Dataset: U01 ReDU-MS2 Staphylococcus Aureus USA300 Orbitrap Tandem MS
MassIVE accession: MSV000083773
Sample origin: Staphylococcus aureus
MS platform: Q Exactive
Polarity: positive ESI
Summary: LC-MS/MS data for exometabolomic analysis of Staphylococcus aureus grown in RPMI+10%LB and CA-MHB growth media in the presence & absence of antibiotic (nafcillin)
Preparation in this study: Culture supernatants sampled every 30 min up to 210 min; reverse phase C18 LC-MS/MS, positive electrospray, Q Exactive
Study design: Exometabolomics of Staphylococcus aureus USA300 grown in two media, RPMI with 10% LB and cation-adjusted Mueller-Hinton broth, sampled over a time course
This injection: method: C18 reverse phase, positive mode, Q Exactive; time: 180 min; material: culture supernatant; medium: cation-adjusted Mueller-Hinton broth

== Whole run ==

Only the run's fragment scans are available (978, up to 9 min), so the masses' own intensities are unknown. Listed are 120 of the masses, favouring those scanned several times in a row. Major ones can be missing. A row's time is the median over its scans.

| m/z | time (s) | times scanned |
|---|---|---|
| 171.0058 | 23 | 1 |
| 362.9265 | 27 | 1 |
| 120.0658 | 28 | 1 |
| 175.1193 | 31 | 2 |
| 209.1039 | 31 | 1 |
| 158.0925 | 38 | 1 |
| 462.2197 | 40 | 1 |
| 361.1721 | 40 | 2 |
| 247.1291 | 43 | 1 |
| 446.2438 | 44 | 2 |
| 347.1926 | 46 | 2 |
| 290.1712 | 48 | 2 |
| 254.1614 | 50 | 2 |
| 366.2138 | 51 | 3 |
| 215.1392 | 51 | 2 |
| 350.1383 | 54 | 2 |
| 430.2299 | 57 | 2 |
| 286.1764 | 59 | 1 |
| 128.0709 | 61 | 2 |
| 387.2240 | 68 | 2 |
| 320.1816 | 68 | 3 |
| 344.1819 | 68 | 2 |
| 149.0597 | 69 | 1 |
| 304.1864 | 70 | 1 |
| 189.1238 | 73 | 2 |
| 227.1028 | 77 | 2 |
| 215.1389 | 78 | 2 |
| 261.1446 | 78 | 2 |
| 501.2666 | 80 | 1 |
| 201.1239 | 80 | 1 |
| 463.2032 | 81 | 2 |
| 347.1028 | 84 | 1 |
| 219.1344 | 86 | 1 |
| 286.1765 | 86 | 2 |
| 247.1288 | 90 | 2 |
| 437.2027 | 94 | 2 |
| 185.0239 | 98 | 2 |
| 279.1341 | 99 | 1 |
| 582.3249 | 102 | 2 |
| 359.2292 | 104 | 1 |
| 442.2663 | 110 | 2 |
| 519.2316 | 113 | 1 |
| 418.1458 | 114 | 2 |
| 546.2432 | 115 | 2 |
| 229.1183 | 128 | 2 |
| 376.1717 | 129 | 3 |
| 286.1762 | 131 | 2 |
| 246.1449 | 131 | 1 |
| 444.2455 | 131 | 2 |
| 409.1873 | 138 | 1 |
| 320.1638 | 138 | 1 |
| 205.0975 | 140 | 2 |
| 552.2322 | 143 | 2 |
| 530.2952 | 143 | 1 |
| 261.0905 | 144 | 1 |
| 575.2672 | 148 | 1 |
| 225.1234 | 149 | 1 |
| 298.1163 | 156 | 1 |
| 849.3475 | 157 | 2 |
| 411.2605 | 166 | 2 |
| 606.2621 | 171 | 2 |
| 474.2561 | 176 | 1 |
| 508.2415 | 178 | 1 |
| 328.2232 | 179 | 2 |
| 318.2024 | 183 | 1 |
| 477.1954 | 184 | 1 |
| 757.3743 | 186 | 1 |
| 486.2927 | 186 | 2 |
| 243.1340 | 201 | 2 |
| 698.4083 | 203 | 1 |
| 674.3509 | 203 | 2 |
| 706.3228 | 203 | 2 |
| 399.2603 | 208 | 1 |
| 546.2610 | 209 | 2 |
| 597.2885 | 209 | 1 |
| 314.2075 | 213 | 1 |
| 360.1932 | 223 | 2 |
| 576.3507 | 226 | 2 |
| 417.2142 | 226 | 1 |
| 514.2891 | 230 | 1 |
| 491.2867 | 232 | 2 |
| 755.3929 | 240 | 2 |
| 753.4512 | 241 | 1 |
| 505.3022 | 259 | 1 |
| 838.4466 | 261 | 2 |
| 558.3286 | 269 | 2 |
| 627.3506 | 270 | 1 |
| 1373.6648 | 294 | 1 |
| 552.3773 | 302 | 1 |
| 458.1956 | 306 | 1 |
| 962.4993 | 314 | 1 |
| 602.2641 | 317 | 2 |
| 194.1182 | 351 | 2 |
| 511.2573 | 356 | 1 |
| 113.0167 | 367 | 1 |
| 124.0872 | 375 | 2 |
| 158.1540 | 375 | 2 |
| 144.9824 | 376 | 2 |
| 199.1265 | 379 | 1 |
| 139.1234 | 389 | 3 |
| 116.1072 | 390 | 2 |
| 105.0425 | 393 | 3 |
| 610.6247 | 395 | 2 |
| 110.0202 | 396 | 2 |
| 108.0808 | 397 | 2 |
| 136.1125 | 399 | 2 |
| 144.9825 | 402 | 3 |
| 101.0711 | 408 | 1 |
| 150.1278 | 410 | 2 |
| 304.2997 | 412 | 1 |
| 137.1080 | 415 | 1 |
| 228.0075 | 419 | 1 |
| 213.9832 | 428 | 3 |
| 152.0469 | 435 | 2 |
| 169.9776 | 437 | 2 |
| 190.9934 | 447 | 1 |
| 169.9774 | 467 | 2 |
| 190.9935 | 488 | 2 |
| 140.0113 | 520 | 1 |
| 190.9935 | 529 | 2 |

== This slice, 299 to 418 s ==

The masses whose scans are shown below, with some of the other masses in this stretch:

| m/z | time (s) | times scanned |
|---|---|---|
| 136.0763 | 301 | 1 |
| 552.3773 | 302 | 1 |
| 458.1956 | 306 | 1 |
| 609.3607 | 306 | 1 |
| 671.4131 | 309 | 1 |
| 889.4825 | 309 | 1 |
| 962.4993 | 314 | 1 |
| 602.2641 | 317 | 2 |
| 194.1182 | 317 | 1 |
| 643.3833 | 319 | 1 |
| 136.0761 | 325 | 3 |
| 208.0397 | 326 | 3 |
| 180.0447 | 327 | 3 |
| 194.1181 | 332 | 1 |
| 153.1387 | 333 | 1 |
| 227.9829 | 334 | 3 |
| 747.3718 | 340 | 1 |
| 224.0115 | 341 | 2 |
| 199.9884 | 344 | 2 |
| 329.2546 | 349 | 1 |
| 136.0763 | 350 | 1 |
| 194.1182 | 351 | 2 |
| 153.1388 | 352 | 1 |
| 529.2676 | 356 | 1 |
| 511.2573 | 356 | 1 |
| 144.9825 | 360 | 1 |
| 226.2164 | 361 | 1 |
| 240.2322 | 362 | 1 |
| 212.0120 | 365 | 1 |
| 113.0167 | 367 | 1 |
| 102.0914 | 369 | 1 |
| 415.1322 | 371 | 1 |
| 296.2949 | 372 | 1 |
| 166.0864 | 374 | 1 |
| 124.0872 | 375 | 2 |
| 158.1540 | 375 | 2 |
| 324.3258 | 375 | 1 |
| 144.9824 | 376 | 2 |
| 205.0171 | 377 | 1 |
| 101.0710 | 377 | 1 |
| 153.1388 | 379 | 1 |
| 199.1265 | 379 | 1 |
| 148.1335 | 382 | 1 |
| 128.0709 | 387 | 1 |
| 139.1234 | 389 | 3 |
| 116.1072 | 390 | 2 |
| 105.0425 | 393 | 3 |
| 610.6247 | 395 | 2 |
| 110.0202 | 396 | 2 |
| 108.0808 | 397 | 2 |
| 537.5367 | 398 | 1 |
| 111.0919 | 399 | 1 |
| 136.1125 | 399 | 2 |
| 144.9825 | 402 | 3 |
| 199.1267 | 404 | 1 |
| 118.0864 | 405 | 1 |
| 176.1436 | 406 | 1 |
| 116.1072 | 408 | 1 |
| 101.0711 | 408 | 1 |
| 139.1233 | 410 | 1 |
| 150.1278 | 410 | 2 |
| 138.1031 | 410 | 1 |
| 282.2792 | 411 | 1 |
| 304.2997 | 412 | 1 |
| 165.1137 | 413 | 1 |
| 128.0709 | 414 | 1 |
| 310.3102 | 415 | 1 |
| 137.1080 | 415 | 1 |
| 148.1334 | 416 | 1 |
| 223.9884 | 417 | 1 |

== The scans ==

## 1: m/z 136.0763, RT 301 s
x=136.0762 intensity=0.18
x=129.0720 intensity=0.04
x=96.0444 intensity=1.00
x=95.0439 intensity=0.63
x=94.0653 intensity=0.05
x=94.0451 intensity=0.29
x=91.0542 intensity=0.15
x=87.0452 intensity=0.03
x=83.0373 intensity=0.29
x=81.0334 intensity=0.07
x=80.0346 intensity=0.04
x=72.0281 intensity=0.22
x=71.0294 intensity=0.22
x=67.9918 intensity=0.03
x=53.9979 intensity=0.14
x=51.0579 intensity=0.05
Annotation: Composition C8H10NO+; not identified further.
Annotated peaks:
- 53.9979 C2NO+ (loss of C6H10)
- 81.0334 C5H5O+ (loss of C3H5N)
- 91.0542 C7H7+ (loss of CH3NO)
- 94.0653 C6H8N+ (loss of C2H2O)
- 96.0444 C5H6NO+ (loss of C3H4)
- 136.0762 C8H10NO+ precursor

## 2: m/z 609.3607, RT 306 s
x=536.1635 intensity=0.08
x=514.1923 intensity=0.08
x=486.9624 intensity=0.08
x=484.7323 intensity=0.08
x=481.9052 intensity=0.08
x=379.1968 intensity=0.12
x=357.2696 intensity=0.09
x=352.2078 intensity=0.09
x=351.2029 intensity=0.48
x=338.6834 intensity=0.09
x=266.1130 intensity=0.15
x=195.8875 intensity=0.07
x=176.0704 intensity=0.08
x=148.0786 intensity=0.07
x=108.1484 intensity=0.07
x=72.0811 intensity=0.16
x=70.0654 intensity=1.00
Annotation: Ion formula probably C29H49N6O8+.
Annotated peaks:
- 70.0654 C4H8N+
- 72.0811 C4H10N+
- 176.0704 C10H10NO2+
- 379.1968 C18H27N4O5+

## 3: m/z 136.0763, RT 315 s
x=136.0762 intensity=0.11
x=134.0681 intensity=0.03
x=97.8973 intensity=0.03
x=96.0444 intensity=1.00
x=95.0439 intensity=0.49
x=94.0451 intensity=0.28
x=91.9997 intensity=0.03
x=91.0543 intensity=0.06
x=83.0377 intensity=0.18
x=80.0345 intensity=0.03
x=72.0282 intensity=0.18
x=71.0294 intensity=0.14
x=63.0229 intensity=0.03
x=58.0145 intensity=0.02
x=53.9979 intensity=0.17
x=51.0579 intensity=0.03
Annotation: Composition C8H10NO+; not identified further.
Annotated peaks:
- 53.9979 C2NO+ (loss of C6H10)
- 91.0543 C7H7+ (loss of CH3NO)
- 96.0444 C5H6NO+ (loss of C3H4)
- 136.0762 C8H10NO+ precursor

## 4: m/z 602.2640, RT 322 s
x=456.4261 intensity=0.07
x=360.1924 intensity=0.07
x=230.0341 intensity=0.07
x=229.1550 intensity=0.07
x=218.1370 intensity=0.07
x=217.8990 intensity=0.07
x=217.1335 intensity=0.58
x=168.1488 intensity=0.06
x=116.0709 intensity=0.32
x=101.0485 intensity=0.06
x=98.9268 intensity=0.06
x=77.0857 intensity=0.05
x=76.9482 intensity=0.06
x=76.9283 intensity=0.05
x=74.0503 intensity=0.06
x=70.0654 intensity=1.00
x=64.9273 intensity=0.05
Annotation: Ion C29H40N5O7S+, likely [M+H]+ of C29H39N5O7S; structure open. Likely class: Polypeptides. This scan alone may not settle the call.
Possible structures for C29H39N5O7S [M+H]+ (probability):
- CSCCC(NC(=O)C1CCC(=O)N1)C(=O)N1CCCC1C(=O)NC(Cc1ccccc1)C(=O)N1CCCC1C(=O)O (in silico), p=19%
- none of these, p=81%
Annotated peaks:
- 70.0654 C4H8N+
- 116.0709 C5H10NO2+
- 217.1335 C13H17N2O+
- 229.1550 C11H21N2O3+

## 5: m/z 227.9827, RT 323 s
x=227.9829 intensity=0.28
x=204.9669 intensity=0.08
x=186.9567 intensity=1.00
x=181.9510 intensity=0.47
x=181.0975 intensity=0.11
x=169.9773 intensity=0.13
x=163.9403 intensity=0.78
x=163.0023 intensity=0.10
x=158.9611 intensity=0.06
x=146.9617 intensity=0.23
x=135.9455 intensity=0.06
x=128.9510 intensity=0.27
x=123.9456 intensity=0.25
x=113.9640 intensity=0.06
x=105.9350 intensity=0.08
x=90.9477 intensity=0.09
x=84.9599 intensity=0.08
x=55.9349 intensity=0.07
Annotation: Likely inorganic or metal-containing ion.

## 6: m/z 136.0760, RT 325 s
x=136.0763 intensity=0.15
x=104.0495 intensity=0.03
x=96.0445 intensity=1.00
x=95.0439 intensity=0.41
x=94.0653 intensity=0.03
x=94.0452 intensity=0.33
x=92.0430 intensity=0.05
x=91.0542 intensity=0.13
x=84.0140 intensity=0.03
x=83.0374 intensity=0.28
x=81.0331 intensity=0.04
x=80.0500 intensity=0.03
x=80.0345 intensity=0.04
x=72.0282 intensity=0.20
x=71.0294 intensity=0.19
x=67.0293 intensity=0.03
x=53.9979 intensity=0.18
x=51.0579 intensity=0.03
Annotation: Composition C8H10NO+; not identified further.
Annotated peaks:
- 53.9979 C2NO+ (loss of C6H10)
- 81.0331 C5H5O+ (loss of C3H5N)
- 91.0542 C7H7+ (loss of CH3NO)
- 96.0445 C5H6NO+ (loss of C3H4)
- 136.0763 C8H10NO+ precursor

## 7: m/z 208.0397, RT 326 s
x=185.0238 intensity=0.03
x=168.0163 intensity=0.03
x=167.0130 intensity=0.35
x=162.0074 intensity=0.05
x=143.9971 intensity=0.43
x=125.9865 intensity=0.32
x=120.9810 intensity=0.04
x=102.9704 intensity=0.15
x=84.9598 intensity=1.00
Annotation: Reads as calcium adduct ion (CaC7H10N3O2+).

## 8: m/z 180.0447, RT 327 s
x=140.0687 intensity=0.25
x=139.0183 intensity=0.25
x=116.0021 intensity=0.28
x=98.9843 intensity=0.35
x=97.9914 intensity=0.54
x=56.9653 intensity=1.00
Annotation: Reads as calcium adduct ion (CaC6H10N3O+).

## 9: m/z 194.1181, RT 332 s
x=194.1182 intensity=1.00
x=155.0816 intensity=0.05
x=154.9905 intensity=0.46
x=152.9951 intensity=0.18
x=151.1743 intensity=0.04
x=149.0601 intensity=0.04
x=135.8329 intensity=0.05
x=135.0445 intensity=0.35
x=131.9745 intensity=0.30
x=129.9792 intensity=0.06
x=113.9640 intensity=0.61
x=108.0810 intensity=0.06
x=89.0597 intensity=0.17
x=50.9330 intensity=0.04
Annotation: Ion formula probably C11H16NO2+. Some main peaks are unassigned, so the spectrum may be mixed.

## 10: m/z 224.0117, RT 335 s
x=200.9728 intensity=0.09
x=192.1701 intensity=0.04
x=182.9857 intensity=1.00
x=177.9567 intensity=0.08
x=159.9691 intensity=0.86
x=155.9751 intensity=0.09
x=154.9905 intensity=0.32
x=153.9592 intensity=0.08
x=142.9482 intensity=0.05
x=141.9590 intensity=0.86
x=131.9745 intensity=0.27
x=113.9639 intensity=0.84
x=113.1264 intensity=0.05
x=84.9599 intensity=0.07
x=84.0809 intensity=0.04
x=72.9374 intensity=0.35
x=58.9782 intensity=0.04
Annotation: Likely inorganic or metal-containing ion.

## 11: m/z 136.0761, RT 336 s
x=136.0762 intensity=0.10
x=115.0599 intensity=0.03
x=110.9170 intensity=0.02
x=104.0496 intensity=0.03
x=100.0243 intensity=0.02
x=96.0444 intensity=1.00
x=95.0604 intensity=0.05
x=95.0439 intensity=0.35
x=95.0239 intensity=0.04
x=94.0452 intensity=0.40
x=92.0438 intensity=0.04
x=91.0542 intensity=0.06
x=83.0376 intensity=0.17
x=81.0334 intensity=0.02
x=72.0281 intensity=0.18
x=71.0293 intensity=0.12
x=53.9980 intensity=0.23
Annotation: Composition C8H10NO+; not identified further.
Annotated peaks:
- 53.9980 C2NO+ (loss of C6H10)
- 91.0542 C7H7+ (loss of CH3NO)
- 96.0444 C5H6NO+ (loss of C3H4)
- 136.0762 C8H10NO+ precursor

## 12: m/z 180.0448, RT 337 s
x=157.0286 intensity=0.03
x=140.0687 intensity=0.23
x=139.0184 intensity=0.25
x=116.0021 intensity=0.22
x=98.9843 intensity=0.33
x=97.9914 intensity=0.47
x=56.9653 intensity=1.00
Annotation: Reads as calcium adduct ion (CaC6H10N3O+).

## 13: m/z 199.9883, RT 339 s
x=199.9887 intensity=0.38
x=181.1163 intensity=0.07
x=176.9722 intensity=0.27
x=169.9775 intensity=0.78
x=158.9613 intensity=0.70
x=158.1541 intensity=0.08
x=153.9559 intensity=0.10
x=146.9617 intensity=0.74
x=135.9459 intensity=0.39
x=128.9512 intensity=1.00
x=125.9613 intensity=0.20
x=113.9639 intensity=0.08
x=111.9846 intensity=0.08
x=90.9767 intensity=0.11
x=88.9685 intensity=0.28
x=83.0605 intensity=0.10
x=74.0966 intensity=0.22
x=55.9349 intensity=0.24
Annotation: Reads as iron adduct ion (FeC5H8N2O3+).

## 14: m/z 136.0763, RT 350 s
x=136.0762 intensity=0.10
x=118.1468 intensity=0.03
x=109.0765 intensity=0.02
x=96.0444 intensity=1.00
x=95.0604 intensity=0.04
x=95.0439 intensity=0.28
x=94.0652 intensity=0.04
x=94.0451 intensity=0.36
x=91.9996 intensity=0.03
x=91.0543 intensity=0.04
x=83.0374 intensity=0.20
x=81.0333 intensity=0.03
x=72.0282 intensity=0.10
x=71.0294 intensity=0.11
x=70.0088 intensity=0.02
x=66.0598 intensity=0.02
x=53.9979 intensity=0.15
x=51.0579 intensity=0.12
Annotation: Composition C8H10NO+; not identified further.
Annotated peaks:
- 53.9979 C2NO+ (loss of C6H10)
- 94.0652 C6H8N+ (loss of C2H2O)
- 96.0444 C5H6NO+ (loss of C3H4)
- 136.0762 C8H10NO+ precursor

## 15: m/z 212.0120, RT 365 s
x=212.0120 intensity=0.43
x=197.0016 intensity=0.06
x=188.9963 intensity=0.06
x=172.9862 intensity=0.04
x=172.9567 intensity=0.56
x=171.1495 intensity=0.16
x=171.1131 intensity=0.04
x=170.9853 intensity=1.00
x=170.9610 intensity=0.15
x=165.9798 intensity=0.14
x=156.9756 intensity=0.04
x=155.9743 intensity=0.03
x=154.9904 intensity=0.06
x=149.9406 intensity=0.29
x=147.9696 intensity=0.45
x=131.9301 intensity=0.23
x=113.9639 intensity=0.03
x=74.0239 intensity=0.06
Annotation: Likely inorganic or metal-containing ion.

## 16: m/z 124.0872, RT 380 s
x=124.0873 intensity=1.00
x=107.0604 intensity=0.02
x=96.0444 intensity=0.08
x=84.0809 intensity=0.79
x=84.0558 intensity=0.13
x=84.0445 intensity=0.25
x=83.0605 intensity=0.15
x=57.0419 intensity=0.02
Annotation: Ion C6H10N3+, likely [M+H]+ of C6H9N3; structure open.
Possible structures for C6H9N3 [M+H]+ (probability):
- 2-amino-4,6-dimethylpyrimidine, Cc1cc(C)nc(N)n1, p=44%
- 2,5-dimethylpyrimidin-4-amine, Cc1ncc(C)c(N)n1, p=7%
- none of these, p=49%
Annotated peaks:
- 83.0605 C4H7N2+ (loss of C2H3N)
- 84.0558 C3H6N3+ (loss of C3H4)
- 84.0809 C5H10N+ (loss of CN2)
- 124.0873 C6H10N3+ precursor

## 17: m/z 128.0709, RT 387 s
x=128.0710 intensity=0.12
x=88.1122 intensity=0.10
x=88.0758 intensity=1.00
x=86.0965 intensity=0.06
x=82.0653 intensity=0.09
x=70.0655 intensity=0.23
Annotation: Composition C6H10NO2+; not identified further.
Annotated peaks:
- 70.0655 C4H8N+ (loss of C2H2O2)
- 82.0653 C5H8N+ (loss of CH2O2)
- 128.0710 C6H10NO2+ precursor

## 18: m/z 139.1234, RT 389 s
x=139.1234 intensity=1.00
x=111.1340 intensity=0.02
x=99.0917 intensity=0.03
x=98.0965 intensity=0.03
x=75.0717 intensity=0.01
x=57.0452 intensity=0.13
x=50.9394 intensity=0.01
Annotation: Composition C8H15N2+; not identified further.
Annotated peaks:
- 57.0452 C2H5N2+ (loss of C6H10)
- 98.0965 C6H12N+ (loss of C2H3N)
- 99.0917 C5H11N2+ (loss of C3H4)
- 139.1234 C8H15N2+ precursor

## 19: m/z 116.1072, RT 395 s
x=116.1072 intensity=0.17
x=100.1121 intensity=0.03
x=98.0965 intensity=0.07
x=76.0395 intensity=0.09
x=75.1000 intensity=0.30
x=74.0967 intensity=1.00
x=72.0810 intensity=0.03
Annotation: Composition C6H14NO+; not identified further.
Annotated peaks:
- 74.0967 C4H12N+ (loss of C2H2O)
- 98.0965 C6H12N+ (loss of H2O)
- 116.1072 C6H14NO+ precursor

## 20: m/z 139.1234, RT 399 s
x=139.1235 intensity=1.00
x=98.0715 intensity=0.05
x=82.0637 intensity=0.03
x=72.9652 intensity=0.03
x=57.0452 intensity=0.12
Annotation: Ion C8H15N2+, likely [M+H]+ of C8H14N2; structure open. Likely class: Organonitrogen compounds.
Possible structures for C8H14N2 [M+H]+ (probability):
- N'-cyclohexyl-N-methylmethanediimine, CN=C=NC1CCCCC1, p=7%
- 3-cyclopropylpropyl(methyl)cyanamide, CN(C#N)CCCC1CC1, p=4%
- none of these, p=89%
Annotated peaks:
- 57.0452 C2H5N2+ (loss of C6H10)
- 139.1235 C8H15N2+ precursor

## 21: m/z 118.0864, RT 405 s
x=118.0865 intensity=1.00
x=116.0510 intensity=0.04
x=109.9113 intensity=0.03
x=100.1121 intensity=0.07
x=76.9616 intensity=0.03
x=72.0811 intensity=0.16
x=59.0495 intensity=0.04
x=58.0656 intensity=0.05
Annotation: Composition C5H12NO2+; not identified further. Likely class: Carboxylic acids and derivatives.
Annotated peaks:
- 58.0656 C3H8N+ (loss of C2H4O2)
- 59.0495 C3H7O+ (loss of C2H5NO)
- 72.0811 C4H10N+ (loss of CH2O2)
- 118.0865 C5H12NO2+ precursor

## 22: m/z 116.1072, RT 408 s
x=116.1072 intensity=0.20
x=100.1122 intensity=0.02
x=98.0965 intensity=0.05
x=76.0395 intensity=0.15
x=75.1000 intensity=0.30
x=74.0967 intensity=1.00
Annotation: Composition C6H14NO+; not identified further.
Annotated peaks:
- 74.0967 C4H12N+ (loss of C2H2O)
- 98.0965 C6H12N+ (loss of H2O)
- 116.1072 C6H14NO+ precursor

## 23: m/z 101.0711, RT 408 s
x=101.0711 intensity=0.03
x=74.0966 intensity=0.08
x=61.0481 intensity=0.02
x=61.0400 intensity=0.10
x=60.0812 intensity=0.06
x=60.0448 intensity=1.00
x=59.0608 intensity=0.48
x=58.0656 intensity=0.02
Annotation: Ion formula probably C4H9N2O+.
Annotated peaks:
- 59.0608 C2H7N2+ (loss of C2H2O)
- 60.0448 C2H6NO+ (loss of C2H3N)
- 101.0711 C4H9N2O+ precursor

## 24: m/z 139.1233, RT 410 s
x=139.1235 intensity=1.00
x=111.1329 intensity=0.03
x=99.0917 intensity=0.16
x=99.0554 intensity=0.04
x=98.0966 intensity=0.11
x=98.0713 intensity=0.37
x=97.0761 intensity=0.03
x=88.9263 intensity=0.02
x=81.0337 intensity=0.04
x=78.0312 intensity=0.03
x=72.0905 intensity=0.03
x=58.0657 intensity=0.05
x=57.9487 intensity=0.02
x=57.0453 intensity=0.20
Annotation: Ion C8H15N2+, likely [M+H]+ of C8H14N2; structure open. This scan alone may not settle the call.
Annotated peaks:
- 57.0453 C2H5N2+ (loss of C6H10)
- 58.0657 C3H8N+ (loss of C5H7N)
- 97.0761 C5H9N2+ (loss of C3H6)
- 98.0966 C6H12N+ (loss of C2H3N)
- 99.0917 C5H11N2+ (loss of C3H4)
- 139.1235 C8H15N2+ precursor

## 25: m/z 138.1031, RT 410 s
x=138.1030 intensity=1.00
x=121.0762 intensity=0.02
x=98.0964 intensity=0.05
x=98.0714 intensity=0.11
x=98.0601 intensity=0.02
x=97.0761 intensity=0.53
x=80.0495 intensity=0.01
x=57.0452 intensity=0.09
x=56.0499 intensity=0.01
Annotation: Composition C7H12N3+; not identified further.
Annotated peaks:
- 57.0452 C2H5N2+ (loss of C5H7N)
- 97.0761 C5H9N2+ (loss of C2H3N)
- 98.0714 C4H8N3+ (loss of C3H4)
- 98.0964 C6H12N+ (loss of CN2)
- 121.0762 C7H9N2+ (loss of NH3)
- 138.1030 C7H12N3+ precursor

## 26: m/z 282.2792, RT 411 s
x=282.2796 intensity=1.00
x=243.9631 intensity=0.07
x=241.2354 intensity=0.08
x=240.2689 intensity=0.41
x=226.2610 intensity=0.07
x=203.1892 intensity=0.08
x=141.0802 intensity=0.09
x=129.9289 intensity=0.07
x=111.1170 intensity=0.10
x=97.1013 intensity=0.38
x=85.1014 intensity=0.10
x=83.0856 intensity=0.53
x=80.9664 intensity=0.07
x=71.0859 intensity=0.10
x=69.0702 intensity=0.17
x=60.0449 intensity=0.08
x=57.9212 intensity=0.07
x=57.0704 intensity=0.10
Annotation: Composition C18H36NO+; not identified further.
Possible structures (probability):
- N-[(E)-hexadec-2-enyl]acetamide, CCCCCCCCCCCCCC=CCNC(C)=O as [M+H]+, p=26%
- N-[(2S,3R)-3-hydroxyhexadecan-2-yl]acetamide, CCCCCCCCCCCCCC(O)C(C)NC(C)=O as [M+H-H2O]+, p=8%
- none of these, p=66%
Annotated peaks:
- 57.0704 C4H9+
- 60.0449 C2H6NO+
- 69.0702 C5H9+
- 71.0859 C5H11+
- 83.0856 C6H11+ (loss of C12H25NO)
- 85.1014 C6H13+ (loss of C12H23NO)
- 97.1013 C7H13+ (loss of C11H23NO)
- 111.1170 C8H15+ (loss of C10H21NO)
- 240.2689 C16H34N+ (loss of C2H2O)
- 282.2796 C18H36NO+ precursor

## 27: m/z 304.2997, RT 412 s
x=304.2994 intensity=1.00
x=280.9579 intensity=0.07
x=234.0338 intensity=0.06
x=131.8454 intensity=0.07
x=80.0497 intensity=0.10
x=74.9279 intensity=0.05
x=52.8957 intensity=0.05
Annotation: Composition C21H38N+; not identified further.

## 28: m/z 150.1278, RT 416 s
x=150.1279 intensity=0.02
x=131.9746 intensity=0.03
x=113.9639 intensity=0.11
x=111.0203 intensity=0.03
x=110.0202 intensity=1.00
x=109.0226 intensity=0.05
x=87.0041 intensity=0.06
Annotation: Ion formula probably C10H16N+. This spectrum alone may not be enough to confirm it. Some main peaks are unassigned, so the spectrum may be mixed.

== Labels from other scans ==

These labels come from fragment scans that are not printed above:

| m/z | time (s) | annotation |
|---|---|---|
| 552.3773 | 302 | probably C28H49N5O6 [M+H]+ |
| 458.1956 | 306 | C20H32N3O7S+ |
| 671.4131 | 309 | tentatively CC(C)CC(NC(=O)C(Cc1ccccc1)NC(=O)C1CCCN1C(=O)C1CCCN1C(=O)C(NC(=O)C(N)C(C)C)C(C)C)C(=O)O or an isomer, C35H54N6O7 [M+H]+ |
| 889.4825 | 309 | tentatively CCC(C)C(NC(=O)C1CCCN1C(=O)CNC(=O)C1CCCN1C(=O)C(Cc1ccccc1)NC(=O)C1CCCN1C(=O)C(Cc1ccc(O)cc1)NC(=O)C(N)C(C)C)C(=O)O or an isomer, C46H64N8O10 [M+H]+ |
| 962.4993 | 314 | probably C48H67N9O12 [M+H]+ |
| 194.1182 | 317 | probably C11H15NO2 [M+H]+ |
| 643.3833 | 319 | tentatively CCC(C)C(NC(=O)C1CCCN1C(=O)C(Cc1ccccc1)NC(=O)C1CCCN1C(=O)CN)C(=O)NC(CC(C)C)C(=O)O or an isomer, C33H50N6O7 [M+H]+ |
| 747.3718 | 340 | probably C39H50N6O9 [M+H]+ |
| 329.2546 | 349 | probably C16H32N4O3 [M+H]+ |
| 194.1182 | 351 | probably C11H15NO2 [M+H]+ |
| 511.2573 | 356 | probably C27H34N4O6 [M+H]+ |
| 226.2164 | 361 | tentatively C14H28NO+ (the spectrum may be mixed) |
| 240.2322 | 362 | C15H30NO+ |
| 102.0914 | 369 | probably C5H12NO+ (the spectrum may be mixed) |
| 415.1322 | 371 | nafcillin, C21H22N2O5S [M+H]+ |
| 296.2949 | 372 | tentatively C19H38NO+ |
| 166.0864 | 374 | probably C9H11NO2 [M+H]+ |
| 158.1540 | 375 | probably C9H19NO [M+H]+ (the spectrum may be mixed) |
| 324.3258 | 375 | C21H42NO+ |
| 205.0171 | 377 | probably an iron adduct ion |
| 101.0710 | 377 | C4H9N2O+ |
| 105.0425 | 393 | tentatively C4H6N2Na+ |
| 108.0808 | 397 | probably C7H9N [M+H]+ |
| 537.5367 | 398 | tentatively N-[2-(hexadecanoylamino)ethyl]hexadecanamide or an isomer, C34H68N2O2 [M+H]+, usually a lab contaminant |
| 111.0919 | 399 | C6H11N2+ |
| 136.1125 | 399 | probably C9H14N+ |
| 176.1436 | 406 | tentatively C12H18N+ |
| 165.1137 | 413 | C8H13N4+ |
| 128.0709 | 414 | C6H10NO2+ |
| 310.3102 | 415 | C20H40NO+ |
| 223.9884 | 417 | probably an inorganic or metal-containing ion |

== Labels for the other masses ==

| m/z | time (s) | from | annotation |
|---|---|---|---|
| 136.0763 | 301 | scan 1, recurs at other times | C8H10NO+ (perhaps background, or a peak's tail) |
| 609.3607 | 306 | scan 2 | tentatively C29H49N6O8+ |
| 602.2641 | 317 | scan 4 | probably C29H39N5O7S [M+H]+ |
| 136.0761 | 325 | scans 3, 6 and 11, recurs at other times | C8H10NO+ (perhaps background, or a peak's tail) |
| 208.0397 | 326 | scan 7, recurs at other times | probably a calcium adduct ion (perhaps background, or a peak's tail) |
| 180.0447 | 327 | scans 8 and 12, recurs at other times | probably a calcium adduct ion (perhaps background, or a peak's tail) |
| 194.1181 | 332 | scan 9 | tentatively C11H16NO2+ (the spectrum may be mixed) |
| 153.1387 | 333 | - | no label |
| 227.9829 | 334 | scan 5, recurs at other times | probably an inorganic or metal-containing ion (perhaps background, or a peak's tail) |
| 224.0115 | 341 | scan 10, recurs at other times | probably an inorganic or metal-containing ion (perhaps background, or a peak's tail) |
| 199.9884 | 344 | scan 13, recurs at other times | probably an iron adduct ion (perhaps background, or a peak's tail) |
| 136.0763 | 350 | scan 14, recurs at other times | C8H10NO+ (perhaps background, or a peak's tail) |
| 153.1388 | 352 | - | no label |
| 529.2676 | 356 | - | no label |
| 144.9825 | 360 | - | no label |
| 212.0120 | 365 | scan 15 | probably an inorganic or metal-containing ion |
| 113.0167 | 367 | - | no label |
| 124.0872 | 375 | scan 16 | probably C6H9N3 [M+H]+ |
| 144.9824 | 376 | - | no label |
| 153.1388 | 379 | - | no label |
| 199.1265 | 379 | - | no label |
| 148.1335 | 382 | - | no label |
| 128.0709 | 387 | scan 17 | C6H10NO2+ |
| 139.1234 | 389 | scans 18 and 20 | probably C8H14N2 [M+H]+ |
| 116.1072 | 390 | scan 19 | C6H14NO+ |
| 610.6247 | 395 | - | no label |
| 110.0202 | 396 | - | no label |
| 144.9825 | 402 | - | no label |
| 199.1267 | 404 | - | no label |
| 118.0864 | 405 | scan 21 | C5H12NO2+ |
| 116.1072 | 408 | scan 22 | C6H14NO+ |
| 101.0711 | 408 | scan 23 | tentatively C4H9N2O+ |
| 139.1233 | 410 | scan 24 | probably C8H14N2 [M+H]+ |
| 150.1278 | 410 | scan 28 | tentatively C10H16N+ (the spectrum may be mixed) |
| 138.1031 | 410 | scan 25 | C7H12N3+ |
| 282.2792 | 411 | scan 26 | C18H36NO+ |
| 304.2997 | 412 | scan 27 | probably C21H38N+ |
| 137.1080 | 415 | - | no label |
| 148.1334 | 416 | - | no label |